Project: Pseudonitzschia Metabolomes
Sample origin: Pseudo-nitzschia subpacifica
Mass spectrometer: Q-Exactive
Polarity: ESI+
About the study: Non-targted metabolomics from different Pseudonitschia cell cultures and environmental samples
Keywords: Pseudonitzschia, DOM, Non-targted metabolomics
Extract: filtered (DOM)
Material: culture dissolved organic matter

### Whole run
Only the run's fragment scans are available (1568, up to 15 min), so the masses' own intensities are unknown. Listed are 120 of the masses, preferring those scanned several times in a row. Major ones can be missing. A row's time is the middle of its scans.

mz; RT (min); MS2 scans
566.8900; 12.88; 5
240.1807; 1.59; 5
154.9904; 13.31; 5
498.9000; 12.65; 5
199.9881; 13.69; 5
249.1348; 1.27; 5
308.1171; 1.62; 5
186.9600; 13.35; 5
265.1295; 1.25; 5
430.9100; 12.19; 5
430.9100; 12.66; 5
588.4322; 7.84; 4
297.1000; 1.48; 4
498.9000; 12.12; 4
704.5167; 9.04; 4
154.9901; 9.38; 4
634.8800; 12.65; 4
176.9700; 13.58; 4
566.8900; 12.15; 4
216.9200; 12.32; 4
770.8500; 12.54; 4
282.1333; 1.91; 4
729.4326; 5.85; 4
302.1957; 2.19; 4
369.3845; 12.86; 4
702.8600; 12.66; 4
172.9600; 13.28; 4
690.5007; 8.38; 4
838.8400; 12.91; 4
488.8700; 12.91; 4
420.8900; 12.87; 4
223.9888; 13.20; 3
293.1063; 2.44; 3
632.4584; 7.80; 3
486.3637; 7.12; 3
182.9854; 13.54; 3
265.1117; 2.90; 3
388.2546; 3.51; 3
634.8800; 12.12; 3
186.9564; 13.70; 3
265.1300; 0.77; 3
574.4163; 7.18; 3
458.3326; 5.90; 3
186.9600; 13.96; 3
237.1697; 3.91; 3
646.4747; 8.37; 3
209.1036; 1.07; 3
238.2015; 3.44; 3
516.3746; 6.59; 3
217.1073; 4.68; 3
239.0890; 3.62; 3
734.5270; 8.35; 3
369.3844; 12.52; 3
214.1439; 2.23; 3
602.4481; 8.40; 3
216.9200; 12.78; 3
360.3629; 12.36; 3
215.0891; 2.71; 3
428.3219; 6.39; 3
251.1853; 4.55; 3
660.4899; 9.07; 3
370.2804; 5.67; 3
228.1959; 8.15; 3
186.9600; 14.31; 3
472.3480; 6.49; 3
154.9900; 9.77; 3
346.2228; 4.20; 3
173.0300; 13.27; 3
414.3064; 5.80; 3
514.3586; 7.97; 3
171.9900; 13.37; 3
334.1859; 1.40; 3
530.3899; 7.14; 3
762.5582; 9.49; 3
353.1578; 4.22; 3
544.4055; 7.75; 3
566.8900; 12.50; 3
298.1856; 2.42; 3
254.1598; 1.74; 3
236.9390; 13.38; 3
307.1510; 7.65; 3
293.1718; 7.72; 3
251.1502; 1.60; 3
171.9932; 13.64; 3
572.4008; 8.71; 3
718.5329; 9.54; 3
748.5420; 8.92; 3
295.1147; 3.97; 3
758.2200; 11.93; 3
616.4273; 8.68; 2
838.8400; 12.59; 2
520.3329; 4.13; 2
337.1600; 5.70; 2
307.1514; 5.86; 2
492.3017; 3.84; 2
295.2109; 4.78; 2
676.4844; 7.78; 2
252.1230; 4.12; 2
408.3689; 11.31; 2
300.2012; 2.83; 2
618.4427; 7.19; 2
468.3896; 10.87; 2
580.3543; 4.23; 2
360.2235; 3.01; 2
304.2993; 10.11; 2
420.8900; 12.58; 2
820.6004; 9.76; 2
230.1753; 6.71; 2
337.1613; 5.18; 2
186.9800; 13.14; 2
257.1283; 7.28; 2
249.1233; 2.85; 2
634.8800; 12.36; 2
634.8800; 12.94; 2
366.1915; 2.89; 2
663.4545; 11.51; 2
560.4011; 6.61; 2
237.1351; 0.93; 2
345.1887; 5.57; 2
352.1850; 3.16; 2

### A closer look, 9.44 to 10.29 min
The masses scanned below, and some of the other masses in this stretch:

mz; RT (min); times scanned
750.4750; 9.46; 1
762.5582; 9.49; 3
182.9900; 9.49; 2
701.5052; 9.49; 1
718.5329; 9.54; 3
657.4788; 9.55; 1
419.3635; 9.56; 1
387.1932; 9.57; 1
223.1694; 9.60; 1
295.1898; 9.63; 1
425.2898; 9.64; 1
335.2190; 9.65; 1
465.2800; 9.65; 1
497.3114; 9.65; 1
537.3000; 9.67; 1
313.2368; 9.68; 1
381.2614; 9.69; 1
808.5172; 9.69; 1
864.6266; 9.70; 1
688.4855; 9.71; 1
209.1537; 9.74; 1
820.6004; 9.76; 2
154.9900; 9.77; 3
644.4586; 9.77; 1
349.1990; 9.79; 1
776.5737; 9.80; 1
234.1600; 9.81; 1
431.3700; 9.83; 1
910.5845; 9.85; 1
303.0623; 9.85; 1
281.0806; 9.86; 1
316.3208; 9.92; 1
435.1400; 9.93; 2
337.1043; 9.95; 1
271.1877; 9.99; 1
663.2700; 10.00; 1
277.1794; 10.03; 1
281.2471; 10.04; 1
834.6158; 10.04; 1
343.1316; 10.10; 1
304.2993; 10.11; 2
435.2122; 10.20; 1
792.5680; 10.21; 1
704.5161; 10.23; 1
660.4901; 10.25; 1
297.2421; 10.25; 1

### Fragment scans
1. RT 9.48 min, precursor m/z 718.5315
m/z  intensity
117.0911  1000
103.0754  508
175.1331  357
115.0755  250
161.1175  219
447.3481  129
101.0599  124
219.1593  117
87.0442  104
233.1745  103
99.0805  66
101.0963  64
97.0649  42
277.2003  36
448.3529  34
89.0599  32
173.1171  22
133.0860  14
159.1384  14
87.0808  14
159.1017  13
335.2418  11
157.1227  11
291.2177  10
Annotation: C35H76NO13+; most likely C35H72O13 as [M+NH4]+. No structure assigned.
Ranked candidates for C35H72O13 [M+NH4]+:
- CC(O)COC(C)COC(C)COC(C)COC(C)COC(C)COC(C)COC(C)COC(C)COC(C)COC(C)COCCO (in silico) (13%)
- CC(CO)OCC(C)OCC(C)OCC(C)OCC(C)OCC(C)OCC(C)OCC(C)OCC(C)OCC(C)OCC(C)OCCO (in silico) (5%)
- not listed (82%)
Assigned peaks:
- 87.0442 C4H7O2+
- 97.0649 C6H9O+
- 99.0805 C6H11O+
- 101.0599 C5H9O2+
- 101.0963 C6H13O+
- 103.0754 C5H11O2+
- 115.0755 C6H11O2+
- 117.0911 C6H13O2+
- 161.1175 C8H17O3+
- 175.1331 C9H19O3+
- 219.1593 C11H23O4+
- 233.1745 C12H25O4+

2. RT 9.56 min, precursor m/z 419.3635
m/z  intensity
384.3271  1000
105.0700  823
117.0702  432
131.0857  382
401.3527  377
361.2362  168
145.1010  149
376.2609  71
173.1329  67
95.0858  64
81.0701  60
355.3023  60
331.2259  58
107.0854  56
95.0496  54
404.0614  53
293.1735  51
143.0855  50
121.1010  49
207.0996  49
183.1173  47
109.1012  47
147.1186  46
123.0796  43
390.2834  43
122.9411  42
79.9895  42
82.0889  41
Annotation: C26H47N2O2+; most likely C26H46N2O2 as [M+H]+. No structure assigned.
Assigned peaks:
- 81.0701 C6H9+
- 95.0496 C6H7O+
- 95.0858 C7H11+
- 105.0700 C8H9+
- 107.0854 C8H11+
- 109.1012 C8H13+
- 117.0702 C9H9+
- 121.1010 C9H13+
- 123.0796 C8H11O+
- 131.0857 C10H11+
- 143.0855 C11H11+
- 145.1010 C11H13+
- 173.1329 C13H17+
- 183.1173 C14H15+
- 384.3271 C26H42NO+
- 401.3527 C26H45N2O+

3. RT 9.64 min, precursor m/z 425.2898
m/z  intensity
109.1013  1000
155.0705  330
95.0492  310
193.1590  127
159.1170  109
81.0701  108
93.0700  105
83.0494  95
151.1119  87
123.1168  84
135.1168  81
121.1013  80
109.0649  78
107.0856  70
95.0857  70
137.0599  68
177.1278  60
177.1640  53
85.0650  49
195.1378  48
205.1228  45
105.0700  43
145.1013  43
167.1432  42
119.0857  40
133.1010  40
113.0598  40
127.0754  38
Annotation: Ion formula C24H41O6+; adduct and structure open.
Assigned peaks:
- 81.0701 C6H9+
- 83.0494 C5H7O+
- 85.0650 C5H9O+
- 93.0700 C7H9+
- 95.0492 C6H7O+
- 95.0857 C7H11+
- 105.0700 C8H9+
- 107.0856 C8H11+
- 109.0649 C7H9O+
- 109.1013 C8H13+
- 119.0857 C9H11+
- 121.1013 C9H13+
- 123.1168 C9H15+
- 135.1168 C10H15+
- 137.0599 C8H9O2+
- 145.1013 C11H13+
- 151.1119 C10H15O+
- 155.0705 C8H11O3+
- 159.1170 C12H15+
- 167.1432 C11H19O+
- 177.1278 C12H17O+
- 177.1640 C13H21+
- 193.1590 C13H21O+
- 195.1378 C12H19O2+
- 205.1228 C13H17O2+

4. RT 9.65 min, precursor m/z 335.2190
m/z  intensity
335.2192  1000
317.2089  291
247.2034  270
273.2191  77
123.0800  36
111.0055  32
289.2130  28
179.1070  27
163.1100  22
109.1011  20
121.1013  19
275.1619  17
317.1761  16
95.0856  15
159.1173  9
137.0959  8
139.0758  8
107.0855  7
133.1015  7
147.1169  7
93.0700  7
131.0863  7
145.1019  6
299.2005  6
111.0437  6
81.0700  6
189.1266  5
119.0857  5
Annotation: C18H32NaO4+; most likely C18H32O4 as [M+Na]+. No structure assigned.
Assigned peaks:
- 95.0856 C7H11+
- 109.1011 C8H13+
- 111.0055 C3H4NaO3+
- 121.1013 C9H13+
- 123.0800 C8H11O+
- 163.1100 C9H16NaO+
- 179.1070 C11H15O2+
- 247.2034 C15H28NaO+
- 273.2191 C17H30NaO+
- 275.1619 C15H24NaO3+
- 317.2089 C18H30NaO3+
- 335.2192 C18H32NaO4+ precursor

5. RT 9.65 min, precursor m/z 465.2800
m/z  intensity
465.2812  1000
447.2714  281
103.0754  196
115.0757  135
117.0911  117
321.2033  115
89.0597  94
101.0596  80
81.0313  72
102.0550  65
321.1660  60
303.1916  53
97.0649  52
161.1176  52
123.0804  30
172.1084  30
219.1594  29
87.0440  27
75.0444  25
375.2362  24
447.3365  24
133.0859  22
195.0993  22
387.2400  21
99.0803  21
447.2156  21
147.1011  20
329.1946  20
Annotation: Formula candidates: C21H41N2O9+, score 0.58. Top candidate: [M+H]+ of C21H40N2O9. Under C21H41N2O9+: assigned product ions: 447.2714 C21H39N2O8+, 321.2033 C14H29N2O6+, 321.1660 C13H25N2O7+, 303.1916 C14H27N2O5+, 219.1594 C11H23O4+, 161.1176 C8H17O3+, 147.1011 C7H15O3+, 133.0859 C6H13O3+, 123.0804 C8H11O+, 117.0911 C6H13O2+, 115.0757 C6H11O2+, 103.0754 C5H11O2+, 102.0550 C4H8NO2+, 101.0596 C5H9O2+, 99.0803 C6H11O+, 97.0649 C6H9O+, 89.0597 C4H9O2+, 87.0440 C4H7O2+, 75.0444 C3H7O2+.

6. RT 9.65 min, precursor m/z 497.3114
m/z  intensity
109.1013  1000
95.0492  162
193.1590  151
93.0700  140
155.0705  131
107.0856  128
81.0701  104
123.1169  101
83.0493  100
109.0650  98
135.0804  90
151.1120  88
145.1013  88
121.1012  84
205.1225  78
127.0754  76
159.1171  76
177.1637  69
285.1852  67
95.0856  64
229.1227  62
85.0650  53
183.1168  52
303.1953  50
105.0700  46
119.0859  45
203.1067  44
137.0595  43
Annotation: C27H45O8+; most likely C27H44O8 as [M+H]+. No structure assigned.
Assigned peaks:
- 81.0701 C6H9+
- 83.0493 C5H7O+
- 85.0650 C5H9O+
- 93.0700 C7H9+
- 95.0492 C6H7O+
- 95.0856 C7H11+
- 105.0700 C8H9+
- 107.0856 C8H11+
- 109.0650 C7H9O+
- 109.1013 C8H13+
- 119.0859 C9H11+
- 121.1012 C9H13+
- 123.1169 C9H15+
- 127.0754 C7H11O2+
- 135.0804 C9H11O+
- 137.0595 C8H9O2+
- 145.1013 C11H13+
- 151.1120 C10H15O+
- 155.0705 C8H11O3+
- 159.1171 C12H15+
- 177.1637 C13H21+
- 183.1168 C14H15+
- 193.1590 C13H21O+
- 203.1067 C13H15O2+
- 205.1225 C13H17O2+
- 229.1227 C15H17O2+
- 303.1953 C19H27O3+

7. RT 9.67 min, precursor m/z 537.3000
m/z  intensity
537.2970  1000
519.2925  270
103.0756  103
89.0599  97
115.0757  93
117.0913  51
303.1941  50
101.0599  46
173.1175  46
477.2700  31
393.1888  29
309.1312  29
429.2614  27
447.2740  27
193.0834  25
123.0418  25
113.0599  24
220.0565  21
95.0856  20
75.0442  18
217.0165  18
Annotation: Fragments with one fitting formula: 173.1175 C9H17O3+, 117.0913 C6H13O2+, 115.0757 C6H11O2+, 113.0599 C6H9O2+, 103.0756 C5H11O2+, 101.0599 C5H9O2+, 95.0856 C7H11+, 89.0599 C4H9O2+, 75.0442 C3H7O2+.

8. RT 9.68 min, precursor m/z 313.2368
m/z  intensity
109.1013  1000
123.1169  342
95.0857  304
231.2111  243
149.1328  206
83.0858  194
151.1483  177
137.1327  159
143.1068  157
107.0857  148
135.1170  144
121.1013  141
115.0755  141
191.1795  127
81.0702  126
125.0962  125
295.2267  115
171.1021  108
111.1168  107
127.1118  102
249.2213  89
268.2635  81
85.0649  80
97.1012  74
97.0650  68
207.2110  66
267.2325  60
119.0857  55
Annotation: Comes out with scan 4, and together they fit one molecule, C18H32O4, as [M+Na]+ there and [M+H]+ here. That would make the ion C18H33O4+.
Assigned peaks:
- 81.0702 C6H9+
- 83.0858 C6H11+
- 95.0857 C7H11+
- 97.0650 C6H9O+
- 97.1012 C7H13+
- 107.0857 C8H11+
- 109.1013 C8H13+
- 111.1168 C8H15+
- 119.0857 C9H11+
- 121.1013 C9H13+
- 123.1169 C9H15+
- 125.0962 C8H13O+
- 135.1170 C10H15+
- 137.1327 C10H17+
- 149.1328 C11H17+
- 151.1483 C11H19+
- 191.1795 C14H23+
- 207.2110 C15H27+
- 231.2111 C17H27+
- 249.2213 C17H29O+
- 295.2267 C18H31O3+

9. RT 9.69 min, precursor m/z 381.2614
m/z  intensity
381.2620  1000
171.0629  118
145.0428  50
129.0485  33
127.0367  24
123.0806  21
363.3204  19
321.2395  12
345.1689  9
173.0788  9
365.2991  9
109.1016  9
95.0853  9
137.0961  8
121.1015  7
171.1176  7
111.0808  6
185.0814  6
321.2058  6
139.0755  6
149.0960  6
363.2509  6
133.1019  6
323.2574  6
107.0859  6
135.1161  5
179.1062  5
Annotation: C20H38NaO5+; most likely C20H38O5 as [M+Na]+. No structure assigned. This ion alone may not settle the call.
Assigned peaks:
- 95.0853 C7H11+
- 107.0859 C8H11+
- 109.1016 C8H13+
- 111.0808 C7H11O+
- 121.1015 C9H13+
- 123.0806 C8H11O+
- 127.0367 C4H8NaO3+
- 133.1019 C10H13+
- 135.1161 C10H15+
- 137.0961 C9H13O+
- 139.0755 C8H11O2+
- 149.0960 C10H13O+
- 171.0629 C6H12NaO4+
- 171.1176 C13H15+
- 173.0788 C6H14NaO4+
- 179.1062 C11H15O2+
- 185.0814 C9H13O4+
- 321.2395 C18H34NaO3+
- 323.2574 C20H35O3+
- 363.2509 C20H36NaO4+
- 381.2620 C20H38NaO5+ precursor

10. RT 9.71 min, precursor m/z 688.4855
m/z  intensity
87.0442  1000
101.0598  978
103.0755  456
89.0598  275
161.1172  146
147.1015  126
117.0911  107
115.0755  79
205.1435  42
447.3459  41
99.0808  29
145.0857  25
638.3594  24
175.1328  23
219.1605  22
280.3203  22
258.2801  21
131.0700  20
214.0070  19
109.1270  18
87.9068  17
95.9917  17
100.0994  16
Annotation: Fragments with one fitting formula: 161.1172 C8H17O3+, 147.1015 C7H15O3+, 117.0911 C6H13O2+, 115.0755 C6H11O2+, 103.0755 C5H11O2+, 101.0598 C5H9O2+, 89.0598 C4H9O2+, 87.0442 C4H7O2+.

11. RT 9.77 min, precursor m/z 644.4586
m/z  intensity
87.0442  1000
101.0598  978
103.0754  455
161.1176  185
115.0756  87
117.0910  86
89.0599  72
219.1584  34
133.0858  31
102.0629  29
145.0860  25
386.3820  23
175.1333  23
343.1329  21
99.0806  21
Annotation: Best ion formula, uncertain: C31H66NO12+. This spectrum alone may not be enough to confirm it.
Assigned peaks:
- 87.0442 C4H7O2+
- 89.0599 C4H9O2+
- 101.0598 C5H9O2+
- 103.0754 C5H11O2+
- 115.0756 C6H11O2+
- 117.0910 C6H13O2+
- 161.1176 C8H17O3+

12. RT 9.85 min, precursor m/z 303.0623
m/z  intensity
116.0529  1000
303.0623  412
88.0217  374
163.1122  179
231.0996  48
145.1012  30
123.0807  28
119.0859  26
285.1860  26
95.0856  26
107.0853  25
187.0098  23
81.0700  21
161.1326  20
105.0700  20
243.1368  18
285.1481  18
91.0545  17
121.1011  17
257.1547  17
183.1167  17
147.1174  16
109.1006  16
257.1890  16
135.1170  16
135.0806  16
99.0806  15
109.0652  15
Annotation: C10H20N2NaOS3+; most likely C10H20N2OS3 as [M+Na]+. No structure assigned. This ion alone may not settle the call.
Assigned peaks:
- 88.0217 C3H6NS+
- 116.0529 C5H10NS+
- 231.0996 C10H19N2S2+
- 303.0623 C10H20N2NaOS3+ precursor

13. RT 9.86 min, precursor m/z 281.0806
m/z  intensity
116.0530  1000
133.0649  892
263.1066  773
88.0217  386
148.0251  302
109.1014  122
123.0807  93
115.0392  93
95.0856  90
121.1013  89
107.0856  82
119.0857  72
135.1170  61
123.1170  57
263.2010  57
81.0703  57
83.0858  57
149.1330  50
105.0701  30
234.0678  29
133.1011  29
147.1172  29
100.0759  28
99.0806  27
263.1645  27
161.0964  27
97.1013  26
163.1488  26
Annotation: Elutes with scan 12, and the two masses fit one molecule, C10H20N2OS3, as [M+Na]+ there and [M+H]+ here. So this ion is probably C10H21N2OS3+.
Ranked candidates for C10H20N2OS3 [M+H]+:
- S-(diethylcarbamothioylsulfanyl) N,N-diethylcarbamothioate, CCN(CC)C(=O)SSC(=S)N(CC)CC (27%)
- not listed (73%)
Assigned peaks:
- 81.0703 C6H9+
- 83.0858 C6H11+
- 88.0217 C3H6NS+
- 95.0856 C7H11+
- 107.0856 C8H11+
- 109.1014 C8H13+
- 116.0530 C5H10NS+
- 119.0857 C9H11+
- 121.1013 C9H13+
- 123.0807 C8H11O+
- 123.1170 C9H15+
- 133.0649 C9H9O+
- 135.1170 C10H15+
- 148.0251 C5H10NS2+

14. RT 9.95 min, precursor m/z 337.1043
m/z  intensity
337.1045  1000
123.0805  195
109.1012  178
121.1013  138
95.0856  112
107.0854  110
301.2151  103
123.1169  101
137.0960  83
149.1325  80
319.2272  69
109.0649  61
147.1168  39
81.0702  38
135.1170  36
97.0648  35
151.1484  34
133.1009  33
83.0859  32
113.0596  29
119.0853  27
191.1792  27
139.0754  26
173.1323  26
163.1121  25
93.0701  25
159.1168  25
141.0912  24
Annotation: C18H18NaO5+; most likely C18H18O5 as [M+Na]+. No structure assigned.
Assigned peaks:
- 81.0702 C6H9+
- 83.0859 C6H11+
- 93.0701 C7H9+
- 95.0856 C7H11+
- 97.0648 C6H9O+
- 107.0854 C8H11+
- 109.0649 C7H9O+
- 109.1012 C8H13+
- 113.0596 C6H9O2+
- 119.0853 C9H11+
- 121.1013 C9H13+
- 123.0805 C8H11O+
- 133.1009 C10H13+
- 135.1170 C10H15+
- 137.0960 C9H13O+
- 139.0754 C8H11O2+
- 141.0912 C8H13O2+
- 147.1168 C11H15+
- 159.1168 C12H15+
- 163.1121 C11H15O+
- 337.1045 C18H18NaO5+ precursor

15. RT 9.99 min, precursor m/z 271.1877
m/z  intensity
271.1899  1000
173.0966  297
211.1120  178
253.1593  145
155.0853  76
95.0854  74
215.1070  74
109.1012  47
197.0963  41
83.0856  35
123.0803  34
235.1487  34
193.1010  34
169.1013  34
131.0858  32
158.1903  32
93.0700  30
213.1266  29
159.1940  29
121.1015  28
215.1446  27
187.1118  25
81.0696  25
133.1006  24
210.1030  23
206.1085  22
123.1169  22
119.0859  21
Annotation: Unknown.

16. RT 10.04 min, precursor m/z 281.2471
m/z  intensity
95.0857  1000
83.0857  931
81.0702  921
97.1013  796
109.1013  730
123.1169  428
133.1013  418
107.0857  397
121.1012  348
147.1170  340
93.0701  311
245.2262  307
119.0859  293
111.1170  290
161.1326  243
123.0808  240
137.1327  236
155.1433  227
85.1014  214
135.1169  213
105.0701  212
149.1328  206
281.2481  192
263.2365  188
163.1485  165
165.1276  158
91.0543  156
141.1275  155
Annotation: Ion formula C18H33O2+; adduct and structure open.
Assigned peaks:
- 81.0702 C6H9+
- 83.0857 C6H11+
- 85.1014 C6H13+
- 91.0543 C7H7+
- 93.0701 C7H9+
- 95.0857 C7H11+
- 97.1013 C7H13+
- 105.0701 C8H9+
- 107.0857 C8H11+
- 109.1013 C8H13+
- 111.1170 C8H15+
- 119.0859 C9H11+
- 121.1012 C9H13+
- 123.0808 C8H11O+
- 123.1169 C9H15+
- 133.1013 C10H13+
- 135.1169 C10H15+
- 137.1327 C10H17+
- 141.1275 C9H17O+
- 147.1170 C11H15+
- 149.1328 C11H17+
- 155.1433 C10H19O+
- 163.1485 C12H19+
- 165.1276 C11H17O+
- 245.2262 C18H29+
- 263.2365 C18H31O+
- 281.2481 C18H33O2+ precursor

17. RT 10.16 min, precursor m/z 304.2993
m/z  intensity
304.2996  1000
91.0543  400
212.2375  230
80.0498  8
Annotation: Ion formula C21H38N+; adduct and structure open. Class: Benzene and substituted derivatives.
Assigned peaks:
- 91.0543 C7H7+
- 212.2375 C14H30N+
- 304.2996 C21H38N+ precursor

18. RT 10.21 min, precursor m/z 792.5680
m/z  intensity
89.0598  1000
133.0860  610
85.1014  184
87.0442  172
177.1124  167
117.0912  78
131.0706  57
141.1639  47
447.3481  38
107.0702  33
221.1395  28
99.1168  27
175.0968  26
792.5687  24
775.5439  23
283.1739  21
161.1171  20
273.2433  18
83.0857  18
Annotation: Tentatively CCCCCCCCCCOCCOCCOCCOCCOCCOCCOCCOCCOCCOCCOCCOCCOCCOCCO or a related isomer (C38H78O15, [M+NH4]+).
Assigned peaks:
- 85.1014 C6H13+
- 87.0442 C4H7O2+
- 89.0598 C4H9O2+
- 117.0912 C6H13O2+
- 131.0706 C6H11O3+
- 133.0860 C6H13O3+
- 141.1639 C10H21+
- 177.1124 C8H17O4+
- 792.5687 C38H82NO15+ precursor

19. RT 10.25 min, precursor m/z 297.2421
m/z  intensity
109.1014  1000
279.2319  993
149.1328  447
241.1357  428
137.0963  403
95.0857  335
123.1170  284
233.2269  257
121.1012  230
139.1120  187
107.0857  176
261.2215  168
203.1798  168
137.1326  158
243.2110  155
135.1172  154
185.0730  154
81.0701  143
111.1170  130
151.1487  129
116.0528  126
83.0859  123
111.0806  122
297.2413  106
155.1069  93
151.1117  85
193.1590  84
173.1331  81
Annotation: Ion formula C18H33O3+; adduct and structure open.
Assigned peaks:
- 81.0701 C6H9+
- 83.0859 C6H11+
- 95.0857 C7H11+
- 107.0857 C8H11+
- 109.1014 C8H13+
- 111.0806 C7H11O+
- 111.1170 C8H15+
- 121.1012 C9H13+
- 123.1170 C9H15+
- 135.1172 C10H15+
- 137.0963 C9H13O+
- 137.1326 C10H17+
- 139.1120 C9H15O+
- 149.1328 C11H17+
- 151.1117 C10H15O+
- 151.1487 C11H19+
- 155.1069 C9H15O2+
- 193.1590 C13H21O+
- 203.1798 C15H23+
- 233.2269 C17H29+
- 243.2110 C18H27+
- 261.2215 C18H29O+
- 279.2319 C18H31O2+
- 297.2413 C18H33O3+ precursor

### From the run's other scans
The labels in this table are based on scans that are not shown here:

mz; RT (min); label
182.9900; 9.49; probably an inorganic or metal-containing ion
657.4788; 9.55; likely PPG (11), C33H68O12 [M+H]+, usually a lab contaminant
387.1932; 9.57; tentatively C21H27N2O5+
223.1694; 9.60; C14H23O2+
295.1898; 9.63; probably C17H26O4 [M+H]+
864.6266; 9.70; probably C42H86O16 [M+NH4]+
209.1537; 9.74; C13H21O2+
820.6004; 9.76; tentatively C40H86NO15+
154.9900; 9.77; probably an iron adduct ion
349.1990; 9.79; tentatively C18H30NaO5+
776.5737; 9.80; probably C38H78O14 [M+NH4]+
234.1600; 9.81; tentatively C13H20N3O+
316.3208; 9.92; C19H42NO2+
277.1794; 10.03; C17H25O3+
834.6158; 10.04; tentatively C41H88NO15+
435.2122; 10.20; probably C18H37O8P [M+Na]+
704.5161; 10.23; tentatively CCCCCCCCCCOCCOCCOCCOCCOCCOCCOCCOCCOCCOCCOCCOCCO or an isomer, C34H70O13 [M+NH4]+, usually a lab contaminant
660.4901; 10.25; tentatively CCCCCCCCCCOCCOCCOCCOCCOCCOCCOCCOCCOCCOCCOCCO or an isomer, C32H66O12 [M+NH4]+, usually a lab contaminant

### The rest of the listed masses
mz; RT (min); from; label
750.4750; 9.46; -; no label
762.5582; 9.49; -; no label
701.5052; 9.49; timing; probably [M+H]+ of the molecule that gives 718.5329 (C35H72O13)
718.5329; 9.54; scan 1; probably C35H72O13 [M+NH4]+
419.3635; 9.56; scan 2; probably C26H46N2O2 [M+H]+
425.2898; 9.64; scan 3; C24H41O6+
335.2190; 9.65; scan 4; probably C18H32O4 [M+Na]+
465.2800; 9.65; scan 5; no label
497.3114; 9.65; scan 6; probably C27H44O8 [M+H]+
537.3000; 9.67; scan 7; no label
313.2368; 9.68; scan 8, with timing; probably [M+H]+ of the molecule that gives 335.2190 (C18H32O4)
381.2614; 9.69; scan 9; probably C20H38O5 [M+Na]+
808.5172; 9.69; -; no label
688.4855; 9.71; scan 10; no label
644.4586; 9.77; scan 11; tentatively C31H66NO12+
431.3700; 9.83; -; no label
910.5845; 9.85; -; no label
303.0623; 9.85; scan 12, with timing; probably [M+Na]+ of the molecule that gives 281.0806 (C10H20N2OS3)
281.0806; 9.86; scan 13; probably C10H20N2OS3 [M+H]+
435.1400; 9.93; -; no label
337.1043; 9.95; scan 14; probably C18H18O5 [M+Na]+
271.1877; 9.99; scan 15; no label
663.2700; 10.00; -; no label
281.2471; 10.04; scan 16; C18H33O2+
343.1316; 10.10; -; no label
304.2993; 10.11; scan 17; C21H38N+
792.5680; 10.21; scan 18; tentatively CCCCCCCCCCOCCOCCOCCOCCOCCOCCOCCOCCOCCOCCOCCOCCOCCOCCO or an isomer, C38H78O15 [M+NH4]+, usually a lab contaminant
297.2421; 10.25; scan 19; C18H33O3+

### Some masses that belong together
- At 9.54 min, 2 masses probably come from one molecule, C35H72O13: 718.5329 [M+NH4]+ and 701.5052 [M+H]+.
- At 9.65 min, 2 masses probably come from one molecule, C18H32O4: 335.2190 [M+Na]+ and 313.2368 [M+H]+.
- At 9.86 min, 2 masses probably come from one molecule, C10H20N2OS3: 281.0806 [M+H]+ and 303.0623 [M+Na]+.